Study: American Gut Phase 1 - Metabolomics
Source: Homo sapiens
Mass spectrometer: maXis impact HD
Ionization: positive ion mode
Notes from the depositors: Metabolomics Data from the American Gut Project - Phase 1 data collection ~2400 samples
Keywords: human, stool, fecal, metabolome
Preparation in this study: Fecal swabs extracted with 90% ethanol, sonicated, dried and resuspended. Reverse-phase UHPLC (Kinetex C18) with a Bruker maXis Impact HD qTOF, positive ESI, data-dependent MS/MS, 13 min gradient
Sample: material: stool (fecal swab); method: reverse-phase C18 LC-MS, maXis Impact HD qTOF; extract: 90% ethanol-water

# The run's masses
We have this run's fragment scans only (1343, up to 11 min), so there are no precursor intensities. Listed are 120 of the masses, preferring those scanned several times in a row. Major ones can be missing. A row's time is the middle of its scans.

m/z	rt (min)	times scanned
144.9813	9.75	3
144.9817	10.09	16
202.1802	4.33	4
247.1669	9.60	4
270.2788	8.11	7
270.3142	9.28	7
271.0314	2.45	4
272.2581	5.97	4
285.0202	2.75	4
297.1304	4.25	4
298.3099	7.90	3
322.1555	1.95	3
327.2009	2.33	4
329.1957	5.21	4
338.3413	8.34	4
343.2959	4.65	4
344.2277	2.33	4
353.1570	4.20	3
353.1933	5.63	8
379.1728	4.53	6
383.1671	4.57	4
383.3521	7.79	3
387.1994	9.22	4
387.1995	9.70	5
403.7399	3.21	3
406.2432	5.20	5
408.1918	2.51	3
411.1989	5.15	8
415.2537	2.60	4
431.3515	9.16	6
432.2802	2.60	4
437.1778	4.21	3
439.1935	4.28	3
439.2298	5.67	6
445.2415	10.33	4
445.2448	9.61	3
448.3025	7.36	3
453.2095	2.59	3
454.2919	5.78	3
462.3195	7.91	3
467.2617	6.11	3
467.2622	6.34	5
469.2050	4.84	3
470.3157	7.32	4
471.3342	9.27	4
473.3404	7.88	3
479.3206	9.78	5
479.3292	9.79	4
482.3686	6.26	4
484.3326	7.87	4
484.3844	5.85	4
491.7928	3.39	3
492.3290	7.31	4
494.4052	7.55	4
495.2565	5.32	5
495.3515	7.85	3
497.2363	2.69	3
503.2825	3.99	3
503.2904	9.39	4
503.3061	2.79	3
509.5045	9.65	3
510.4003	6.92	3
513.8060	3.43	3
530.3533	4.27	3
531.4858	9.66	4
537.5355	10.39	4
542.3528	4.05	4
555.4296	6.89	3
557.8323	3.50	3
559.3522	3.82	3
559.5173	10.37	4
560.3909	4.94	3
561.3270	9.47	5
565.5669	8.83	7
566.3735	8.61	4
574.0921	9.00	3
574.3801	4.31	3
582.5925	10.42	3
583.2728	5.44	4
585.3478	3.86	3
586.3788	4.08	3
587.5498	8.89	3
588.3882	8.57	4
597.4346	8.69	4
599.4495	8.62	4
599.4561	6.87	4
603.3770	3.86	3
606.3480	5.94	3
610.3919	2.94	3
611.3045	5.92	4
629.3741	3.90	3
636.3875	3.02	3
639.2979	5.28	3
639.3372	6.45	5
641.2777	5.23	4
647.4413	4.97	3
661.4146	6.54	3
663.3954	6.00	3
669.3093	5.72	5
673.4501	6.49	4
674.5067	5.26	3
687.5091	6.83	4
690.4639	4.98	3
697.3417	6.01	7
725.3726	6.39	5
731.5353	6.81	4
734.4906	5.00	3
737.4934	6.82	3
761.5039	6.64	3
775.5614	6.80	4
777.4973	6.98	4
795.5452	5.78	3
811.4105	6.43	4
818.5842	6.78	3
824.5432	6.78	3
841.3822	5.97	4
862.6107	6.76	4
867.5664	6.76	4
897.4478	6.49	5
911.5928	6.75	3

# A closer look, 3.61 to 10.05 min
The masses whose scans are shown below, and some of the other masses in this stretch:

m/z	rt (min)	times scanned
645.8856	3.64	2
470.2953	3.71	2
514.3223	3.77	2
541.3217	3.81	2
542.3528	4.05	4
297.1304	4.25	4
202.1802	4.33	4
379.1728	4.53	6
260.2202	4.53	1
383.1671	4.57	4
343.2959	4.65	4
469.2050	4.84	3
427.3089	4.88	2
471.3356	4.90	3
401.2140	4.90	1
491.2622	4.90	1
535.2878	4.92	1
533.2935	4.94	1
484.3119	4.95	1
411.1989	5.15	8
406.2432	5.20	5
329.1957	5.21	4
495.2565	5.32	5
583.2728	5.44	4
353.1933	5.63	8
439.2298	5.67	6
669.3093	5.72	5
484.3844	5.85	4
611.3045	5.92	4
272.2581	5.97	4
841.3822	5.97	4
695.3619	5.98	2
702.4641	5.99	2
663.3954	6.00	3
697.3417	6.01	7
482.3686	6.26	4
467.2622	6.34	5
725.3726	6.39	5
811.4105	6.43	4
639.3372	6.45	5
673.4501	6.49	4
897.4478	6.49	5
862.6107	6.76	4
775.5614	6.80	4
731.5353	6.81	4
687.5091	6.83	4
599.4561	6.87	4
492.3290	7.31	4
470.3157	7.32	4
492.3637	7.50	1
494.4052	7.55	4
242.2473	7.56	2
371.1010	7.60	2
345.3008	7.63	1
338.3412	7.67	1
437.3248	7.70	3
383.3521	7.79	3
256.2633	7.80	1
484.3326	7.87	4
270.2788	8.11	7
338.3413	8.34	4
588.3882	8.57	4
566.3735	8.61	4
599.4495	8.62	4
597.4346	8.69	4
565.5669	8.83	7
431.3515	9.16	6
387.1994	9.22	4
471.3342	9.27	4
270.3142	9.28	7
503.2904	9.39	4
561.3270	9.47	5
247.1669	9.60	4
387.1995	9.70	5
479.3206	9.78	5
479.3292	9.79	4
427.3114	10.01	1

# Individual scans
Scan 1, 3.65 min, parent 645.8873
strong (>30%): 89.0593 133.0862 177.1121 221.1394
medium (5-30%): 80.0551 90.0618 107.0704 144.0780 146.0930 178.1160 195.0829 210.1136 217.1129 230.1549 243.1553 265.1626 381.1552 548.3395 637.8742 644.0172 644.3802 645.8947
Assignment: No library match. No confident formula. Fragments with one fitting formula: 133.0862 C6H13O3+, 107.0704 C4H11O3+, 89.0593 C4H9O2+. Possible markers: 133.0862 (polyethylene glycol unit), 89.0593 (polyethylene glycol unit).

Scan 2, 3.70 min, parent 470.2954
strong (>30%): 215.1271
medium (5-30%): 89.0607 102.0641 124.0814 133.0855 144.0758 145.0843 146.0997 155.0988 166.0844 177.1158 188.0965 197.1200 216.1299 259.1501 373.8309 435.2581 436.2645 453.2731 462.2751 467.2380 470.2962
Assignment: C21H44NO10+; most likely C21H40O10 as [M+NH4]+. No structure assigned. This scan alone may not settle the call. (p = 0.87).
Assigned peaks:
m/z 470.2962 C21H44NO10+ (precursor)
m/z 435.2581 C21H39O9+
m/z 215.1271 C11H19O4+
m/z 197.1200 C14H15N+•
m/z 133.0855 C6H13O3+
Structure candidates for C21H40O10 [M+NH4]+, most likely first:
14% O=C(O)CCCCCCCC(=O)OCCOCCOCCOCCOCCOCCO (in silico)
86% something else

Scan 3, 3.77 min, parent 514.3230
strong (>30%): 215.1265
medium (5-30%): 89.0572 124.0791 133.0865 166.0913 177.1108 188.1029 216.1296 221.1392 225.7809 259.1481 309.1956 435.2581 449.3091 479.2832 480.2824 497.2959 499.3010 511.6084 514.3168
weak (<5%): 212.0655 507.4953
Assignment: C23H48NO11+; most likely C23H44O11 as [M+NH4]+. No structure assigned. (p = 0.90).
Assigned peaks:
m/z 514.3168 C23H48NO11+ (precursor)
m/z 497.2959 C23H45O11+
m/z 480.2824 C22H42NO10+
m/z 479.2832 C23H43O10+
m/z 435.2581 C21H39O9+
m/z 259.1481 C20H19+
m/z 221.1392 C10H21O5+
m/z 215.1265 C11H19O4+
m/z 177.1108 C8H17O4+
m/z 133.0865 C6H13O3+
Structure candidates for C23H44O11 [M+NH4]+, most likely first:
20% O=C(O)CCCCCCCC(=O)OCCOCCOCCOCCOCCOCCOCCO (in silico)
80% something else

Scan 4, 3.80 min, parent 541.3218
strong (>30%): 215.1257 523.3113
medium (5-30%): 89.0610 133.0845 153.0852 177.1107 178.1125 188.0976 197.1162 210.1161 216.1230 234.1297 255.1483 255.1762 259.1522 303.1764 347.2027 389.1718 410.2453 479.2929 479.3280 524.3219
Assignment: Composition C25H49O12+; not identified further. This scan alone may not settle the call.

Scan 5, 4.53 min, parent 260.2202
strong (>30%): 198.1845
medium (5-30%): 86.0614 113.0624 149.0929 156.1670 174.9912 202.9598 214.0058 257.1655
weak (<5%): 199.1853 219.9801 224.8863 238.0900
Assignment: C14H30NO3+; most likely C14H29NO3 as [M+H]+. No structure assigned. This scan alone may not settle the call. (p = 0.71).
Assigned peaks:
m/z 198.1845 C12H24NO+
Structure candidates for C14H29NO3 [M+H]+, most likely first:
12% N-[2-(2-hydroxyethoxy)ethyl]decanamide, CCCCCCCCCC(=O)NCCOCCO
4% N-[2-(2-hydroxyethoxy)ethyl]-N-octylacetamide, CCCCCCCCN(CCOCCO)C(C)=O
4% N-[3-(2-hydroxyethoxy)propyl]nonanamide, CCCCCCCCC(=O)NCCCOCCO
80% something else

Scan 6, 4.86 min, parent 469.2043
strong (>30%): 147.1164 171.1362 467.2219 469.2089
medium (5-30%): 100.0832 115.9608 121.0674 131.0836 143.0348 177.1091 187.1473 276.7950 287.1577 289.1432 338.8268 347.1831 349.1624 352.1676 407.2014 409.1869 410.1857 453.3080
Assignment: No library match. No confident formula. Fragments with one fitting formula: 147.1164 C11H15+.

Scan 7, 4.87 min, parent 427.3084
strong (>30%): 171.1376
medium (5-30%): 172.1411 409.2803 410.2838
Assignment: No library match. Ranked ion formulas (unconfirmed): C22H43N4O2S+, score 0.11.

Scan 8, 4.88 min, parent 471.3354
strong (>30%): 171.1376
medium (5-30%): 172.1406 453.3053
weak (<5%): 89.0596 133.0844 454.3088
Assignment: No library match. Ranked ion formulas (unconfirmed): C24H47N4O3S+, score 0.08.

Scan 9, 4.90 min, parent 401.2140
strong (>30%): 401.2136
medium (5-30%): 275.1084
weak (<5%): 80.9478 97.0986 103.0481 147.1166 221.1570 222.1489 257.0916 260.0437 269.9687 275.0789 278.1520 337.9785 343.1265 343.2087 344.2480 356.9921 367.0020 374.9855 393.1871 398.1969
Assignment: C18H34NaO8+; most likely C18H34O8 as [M+Na]+. No structure assigned. (p = 0.92). Likely class: Carboxylic acids and derivatives. This scan alone may not settle the call.
Assigned peaks:
m/z 401.2136 C18H34NaO8+ (precursor)
m/z 275.1084 C10H20NaO7+
m/z 147.1166 C11H15+
Structure candidates for C18H34O8 [M+Na]+, most likely first:
44% CCCCCCCC(=O)OCCOCCOCCOCCOCC(=O)O
23% CCCCC(CC)C(=O)OCCOCCOCCOCCOCC(=O)O
33% something else

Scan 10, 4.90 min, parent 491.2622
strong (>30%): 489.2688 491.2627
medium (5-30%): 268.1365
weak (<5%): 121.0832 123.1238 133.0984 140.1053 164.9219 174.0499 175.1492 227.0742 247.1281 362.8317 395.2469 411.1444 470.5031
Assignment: Ion formula probably C25H40NaO8+. This scan alone may not settle the call.

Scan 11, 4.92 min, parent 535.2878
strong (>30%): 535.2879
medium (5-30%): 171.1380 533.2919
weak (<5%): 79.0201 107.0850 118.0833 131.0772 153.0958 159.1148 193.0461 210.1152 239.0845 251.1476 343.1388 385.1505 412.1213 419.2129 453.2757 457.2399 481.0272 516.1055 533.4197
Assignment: Ion formula probably C27H44NaO9+.

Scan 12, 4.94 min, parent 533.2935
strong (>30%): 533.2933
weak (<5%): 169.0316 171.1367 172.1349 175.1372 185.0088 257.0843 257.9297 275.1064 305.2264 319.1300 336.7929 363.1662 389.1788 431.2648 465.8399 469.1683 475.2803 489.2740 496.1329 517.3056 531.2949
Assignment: Ion formula probably C24H46NaO11+. This scan alone may not settle the call.

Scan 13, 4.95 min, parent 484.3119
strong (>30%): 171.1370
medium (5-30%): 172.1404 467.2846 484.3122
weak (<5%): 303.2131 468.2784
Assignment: Ion formula probably C22H46NO10+. This ion alone may not settle the call. (p = 0.72).
Assigned peaks:
m/z 484.3122 C22H46NO10+ (precursor)
m/z 467.2846 C22H43O10+
m/z 171.1370 C10H19O2+

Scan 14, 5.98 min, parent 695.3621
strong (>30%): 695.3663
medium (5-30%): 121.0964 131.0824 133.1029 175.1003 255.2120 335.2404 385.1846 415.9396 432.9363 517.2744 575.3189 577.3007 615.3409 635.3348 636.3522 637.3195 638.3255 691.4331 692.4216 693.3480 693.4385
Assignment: Composition C36H55O13+; not identified further. This scan alone may not settle the call.

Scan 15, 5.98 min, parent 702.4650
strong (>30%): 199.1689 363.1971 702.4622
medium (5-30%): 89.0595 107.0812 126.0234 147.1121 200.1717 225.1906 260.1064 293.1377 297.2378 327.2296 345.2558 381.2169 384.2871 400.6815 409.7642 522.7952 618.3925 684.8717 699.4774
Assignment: Ion formula probably C33H68NO14+. This scan alone may not settle the call. (p = 0.77).
Assigned peaks:
m/z 702.4622 C33H68NO14+ (precursor)
m/z 384.2871 C25H38NO2+
m/z 345.2558 C26H33+
m/z 327.2296 C22H31O2+
m/z 293.1377 C16H21O5+
m/z 260.1064 C18H14NO+
m/z 199.1689 C12H23O2+
m/z 89.0595 C4H9O2+

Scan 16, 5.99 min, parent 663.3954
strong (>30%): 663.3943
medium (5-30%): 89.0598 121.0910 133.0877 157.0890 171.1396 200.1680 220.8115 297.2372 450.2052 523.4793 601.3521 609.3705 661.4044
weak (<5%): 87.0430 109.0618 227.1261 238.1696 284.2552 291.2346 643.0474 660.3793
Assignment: Ion formula probably C33H59O13+. This scan alone may not settle the call.

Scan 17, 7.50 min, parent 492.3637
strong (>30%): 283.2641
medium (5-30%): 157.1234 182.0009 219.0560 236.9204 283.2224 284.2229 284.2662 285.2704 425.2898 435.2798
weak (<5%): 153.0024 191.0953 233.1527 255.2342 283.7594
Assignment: Ion formula probably C26H51O8+. What was isolated is the M+1 isotope of that ion. (p = 0.73)

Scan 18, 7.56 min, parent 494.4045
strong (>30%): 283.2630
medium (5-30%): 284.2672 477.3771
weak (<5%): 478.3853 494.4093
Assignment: Composition C26H56NO7+; not identified further. Much of the strong signal is not assigned to this ion.

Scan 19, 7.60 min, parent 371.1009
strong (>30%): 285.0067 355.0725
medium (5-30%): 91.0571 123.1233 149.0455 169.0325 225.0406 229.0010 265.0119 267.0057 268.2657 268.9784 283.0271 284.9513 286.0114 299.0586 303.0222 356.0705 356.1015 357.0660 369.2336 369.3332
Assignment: Likely siloxane background ion. (p = 0.95)

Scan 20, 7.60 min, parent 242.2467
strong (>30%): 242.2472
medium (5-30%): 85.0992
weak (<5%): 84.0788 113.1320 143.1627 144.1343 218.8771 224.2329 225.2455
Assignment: Composition C15H32NO+; not identified further. This scan alone may not settle the call.

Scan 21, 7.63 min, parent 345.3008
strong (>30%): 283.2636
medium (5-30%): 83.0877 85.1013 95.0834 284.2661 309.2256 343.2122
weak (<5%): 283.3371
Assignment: [M+H]+ of C20H40O4; a weak lead is 2-(2-hydroxyethoxy)ethyl hexadecanoate, CCCCCCCCCCCCCCCC(=O)OCCOCCO or something close to it. (p = 0.61). Likely class: Fatty Acyls. This scan alone may not settle the call.
Assigned peaks:
m/z 283.2636 C18H35O2+
m/z 85.1013 C6H13+

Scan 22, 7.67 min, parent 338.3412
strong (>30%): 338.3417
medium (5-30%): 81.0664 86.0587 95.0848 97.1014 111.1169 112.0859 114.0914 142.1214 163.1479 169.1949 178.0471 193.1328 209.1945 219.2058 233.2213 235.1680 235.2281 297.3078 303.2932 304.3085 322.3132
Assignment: Ion formula probably C22H44NO+.

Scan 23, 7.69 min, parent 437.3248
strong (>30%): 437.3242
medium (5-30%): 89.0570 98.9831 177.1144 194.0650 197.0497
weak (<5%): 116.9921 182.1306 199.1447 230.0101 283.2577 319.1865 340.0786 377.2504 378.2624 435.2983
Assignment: Ion formula probably C24H46NaO5+. This ion alone may not settle the call.

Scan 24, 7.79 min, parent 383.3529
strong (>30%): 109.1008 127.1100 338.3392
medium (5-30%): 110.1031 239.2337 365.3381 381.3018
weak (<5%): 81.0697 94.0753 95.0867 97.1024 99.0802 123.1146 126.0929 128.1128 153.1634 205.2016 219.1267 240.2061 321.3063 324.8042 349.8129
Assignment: Composition C24H47O3+; not identified further. This scan alone may not settle the call.

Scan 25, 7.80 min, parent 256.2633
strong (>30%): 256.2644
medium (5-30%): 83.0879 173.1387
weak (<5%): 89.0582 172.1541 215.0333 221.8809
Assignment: Ion formula probably C16H34NO+. This scan alone may not settle the call.

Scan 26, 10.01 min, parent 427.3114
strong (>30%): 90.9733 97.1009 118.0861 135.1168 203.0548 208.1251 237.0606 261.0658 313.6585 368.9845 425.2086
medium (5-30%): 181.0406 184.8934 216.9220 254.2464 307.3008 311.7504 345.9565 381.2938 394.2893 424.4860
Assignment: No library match. No confident formula. Fragments with one fitting formula: 135.1168 C10H15+, 118.0861 C5H12NO2+, 97.1009 C7H13+.

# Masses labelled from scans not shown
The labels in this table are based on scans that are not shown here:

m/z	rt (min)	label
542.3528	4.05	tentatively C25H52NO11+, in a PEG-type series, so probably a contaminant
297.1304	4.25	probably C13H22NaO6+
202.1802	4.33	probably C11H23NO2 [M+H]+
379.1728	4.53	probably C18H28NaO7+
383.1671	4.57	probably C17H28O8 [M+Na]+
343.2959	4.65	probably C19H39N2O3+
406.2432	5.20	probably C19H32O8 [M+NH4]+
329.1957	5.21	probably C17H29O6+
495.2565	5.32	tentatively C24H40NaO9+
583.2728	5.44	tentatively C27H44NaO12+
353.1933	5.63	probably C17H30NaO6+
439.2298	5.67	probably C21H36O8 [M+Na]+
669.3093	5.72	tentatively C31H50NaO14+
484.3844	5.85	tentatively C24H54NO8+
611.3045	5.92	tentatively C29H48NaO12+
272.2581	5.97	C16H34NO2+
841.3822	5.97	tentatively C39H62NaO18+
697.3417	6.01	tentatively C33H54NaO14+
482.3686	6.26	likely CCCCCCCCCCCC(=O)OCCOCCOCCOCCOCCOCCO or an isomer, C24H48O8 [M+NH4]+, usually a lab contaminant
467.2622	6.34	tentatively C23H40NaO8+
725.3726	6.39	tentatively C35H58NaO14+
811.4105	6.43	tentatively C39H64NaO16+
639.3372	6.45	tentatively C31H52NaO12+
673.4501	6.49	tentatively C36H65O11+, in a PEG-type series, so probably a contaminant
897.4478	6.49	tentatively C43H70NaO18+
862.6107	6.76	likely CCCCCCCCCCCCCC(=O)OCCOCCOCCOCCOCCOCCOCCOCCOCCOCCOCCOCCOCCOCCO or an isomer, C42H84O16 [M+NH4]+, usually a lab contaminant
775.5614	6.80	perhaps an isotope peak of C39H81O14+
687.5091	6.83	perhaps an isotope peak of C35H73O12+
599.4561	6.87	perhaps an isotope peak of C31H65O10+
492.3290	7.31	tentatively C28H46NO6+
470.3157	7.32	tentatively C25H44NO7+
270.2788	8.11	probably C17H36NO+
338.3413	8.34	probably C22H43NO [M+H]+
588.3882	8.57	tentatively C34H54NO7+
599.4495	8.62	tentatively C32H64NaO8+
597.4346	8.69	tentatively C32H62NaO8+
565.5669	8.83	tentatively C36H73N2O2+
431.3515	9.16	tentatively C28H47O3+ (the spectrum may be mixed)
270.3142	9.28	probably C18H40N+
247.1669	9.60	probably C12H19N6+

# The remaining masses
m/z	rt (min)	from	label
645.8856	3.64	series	likely an ethoxylated polymer, one of a series 44.026 Da apart in neutral mass
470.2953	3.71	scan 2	probably C21H40O10 [M+NH4]+
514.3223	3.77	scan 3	probably C23H44O11 [M+NH4]+
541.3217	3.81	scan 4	probably C25H49O12+, in a PEG-type series, so probably a contaminant
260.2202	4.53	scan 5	probably C14H29NO3 [M+H]+
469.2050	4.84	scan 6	not assigned
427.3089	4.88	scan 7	not assigned
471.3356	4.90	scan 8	not assigned
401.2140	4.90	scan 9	probably C18H34O8 [M+Na]+
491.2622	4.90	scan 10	tentatively C25H40NaO8+
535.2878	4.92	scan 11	tentatively C27H44NaO9+
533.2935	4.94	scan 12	tentatively C24H46NaO11+
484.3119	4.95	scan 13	tentatively C22H46NO10+
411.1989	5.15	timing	probably [M+Na]+ of the molecule that gives 406.2432 (C19H32O8)
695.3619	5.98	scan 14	probably C36H55O13+
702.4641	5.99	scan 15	tentatively C33H68NO14+
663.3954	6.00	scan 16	tentatively C33H59O13+
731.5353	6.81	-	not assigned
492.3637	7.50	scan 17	perhaps an isotope peak of C26H51O8+
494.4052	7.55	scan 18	probably C26H56NO7+ (the spectrum may be mixed)
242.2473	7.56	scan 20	probably C15H32NO+
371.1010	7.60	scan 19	probably a siloxane background ion
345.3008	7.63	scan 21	tentatively 2-(2-hydroxyethoxy)ethyl hexadecanoate or an isomer, C20H40O4 [M+H]+, usually a lab contaminant
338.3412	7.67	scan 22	tentatively C22H44NO+
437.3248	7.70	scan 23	tentatively C24H46NaO5+
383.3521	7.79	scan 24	probably C24H47O3+
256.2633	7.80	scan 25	tentatively C16H34NO+
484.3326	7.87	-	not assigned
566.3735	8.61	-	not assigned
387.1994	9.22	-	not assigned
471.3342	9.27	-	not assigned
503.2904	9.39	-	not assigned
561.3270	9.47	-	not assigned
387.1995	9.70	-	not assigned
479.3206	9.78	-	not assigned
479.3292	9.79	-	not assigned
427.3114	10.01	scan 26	not assigned

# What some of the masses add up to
- At 5.20 min, 2 masses probably come from one molecule, C19H32O8: 406.2432 [M+NH4]+ and 411.1989 [M+Na]+.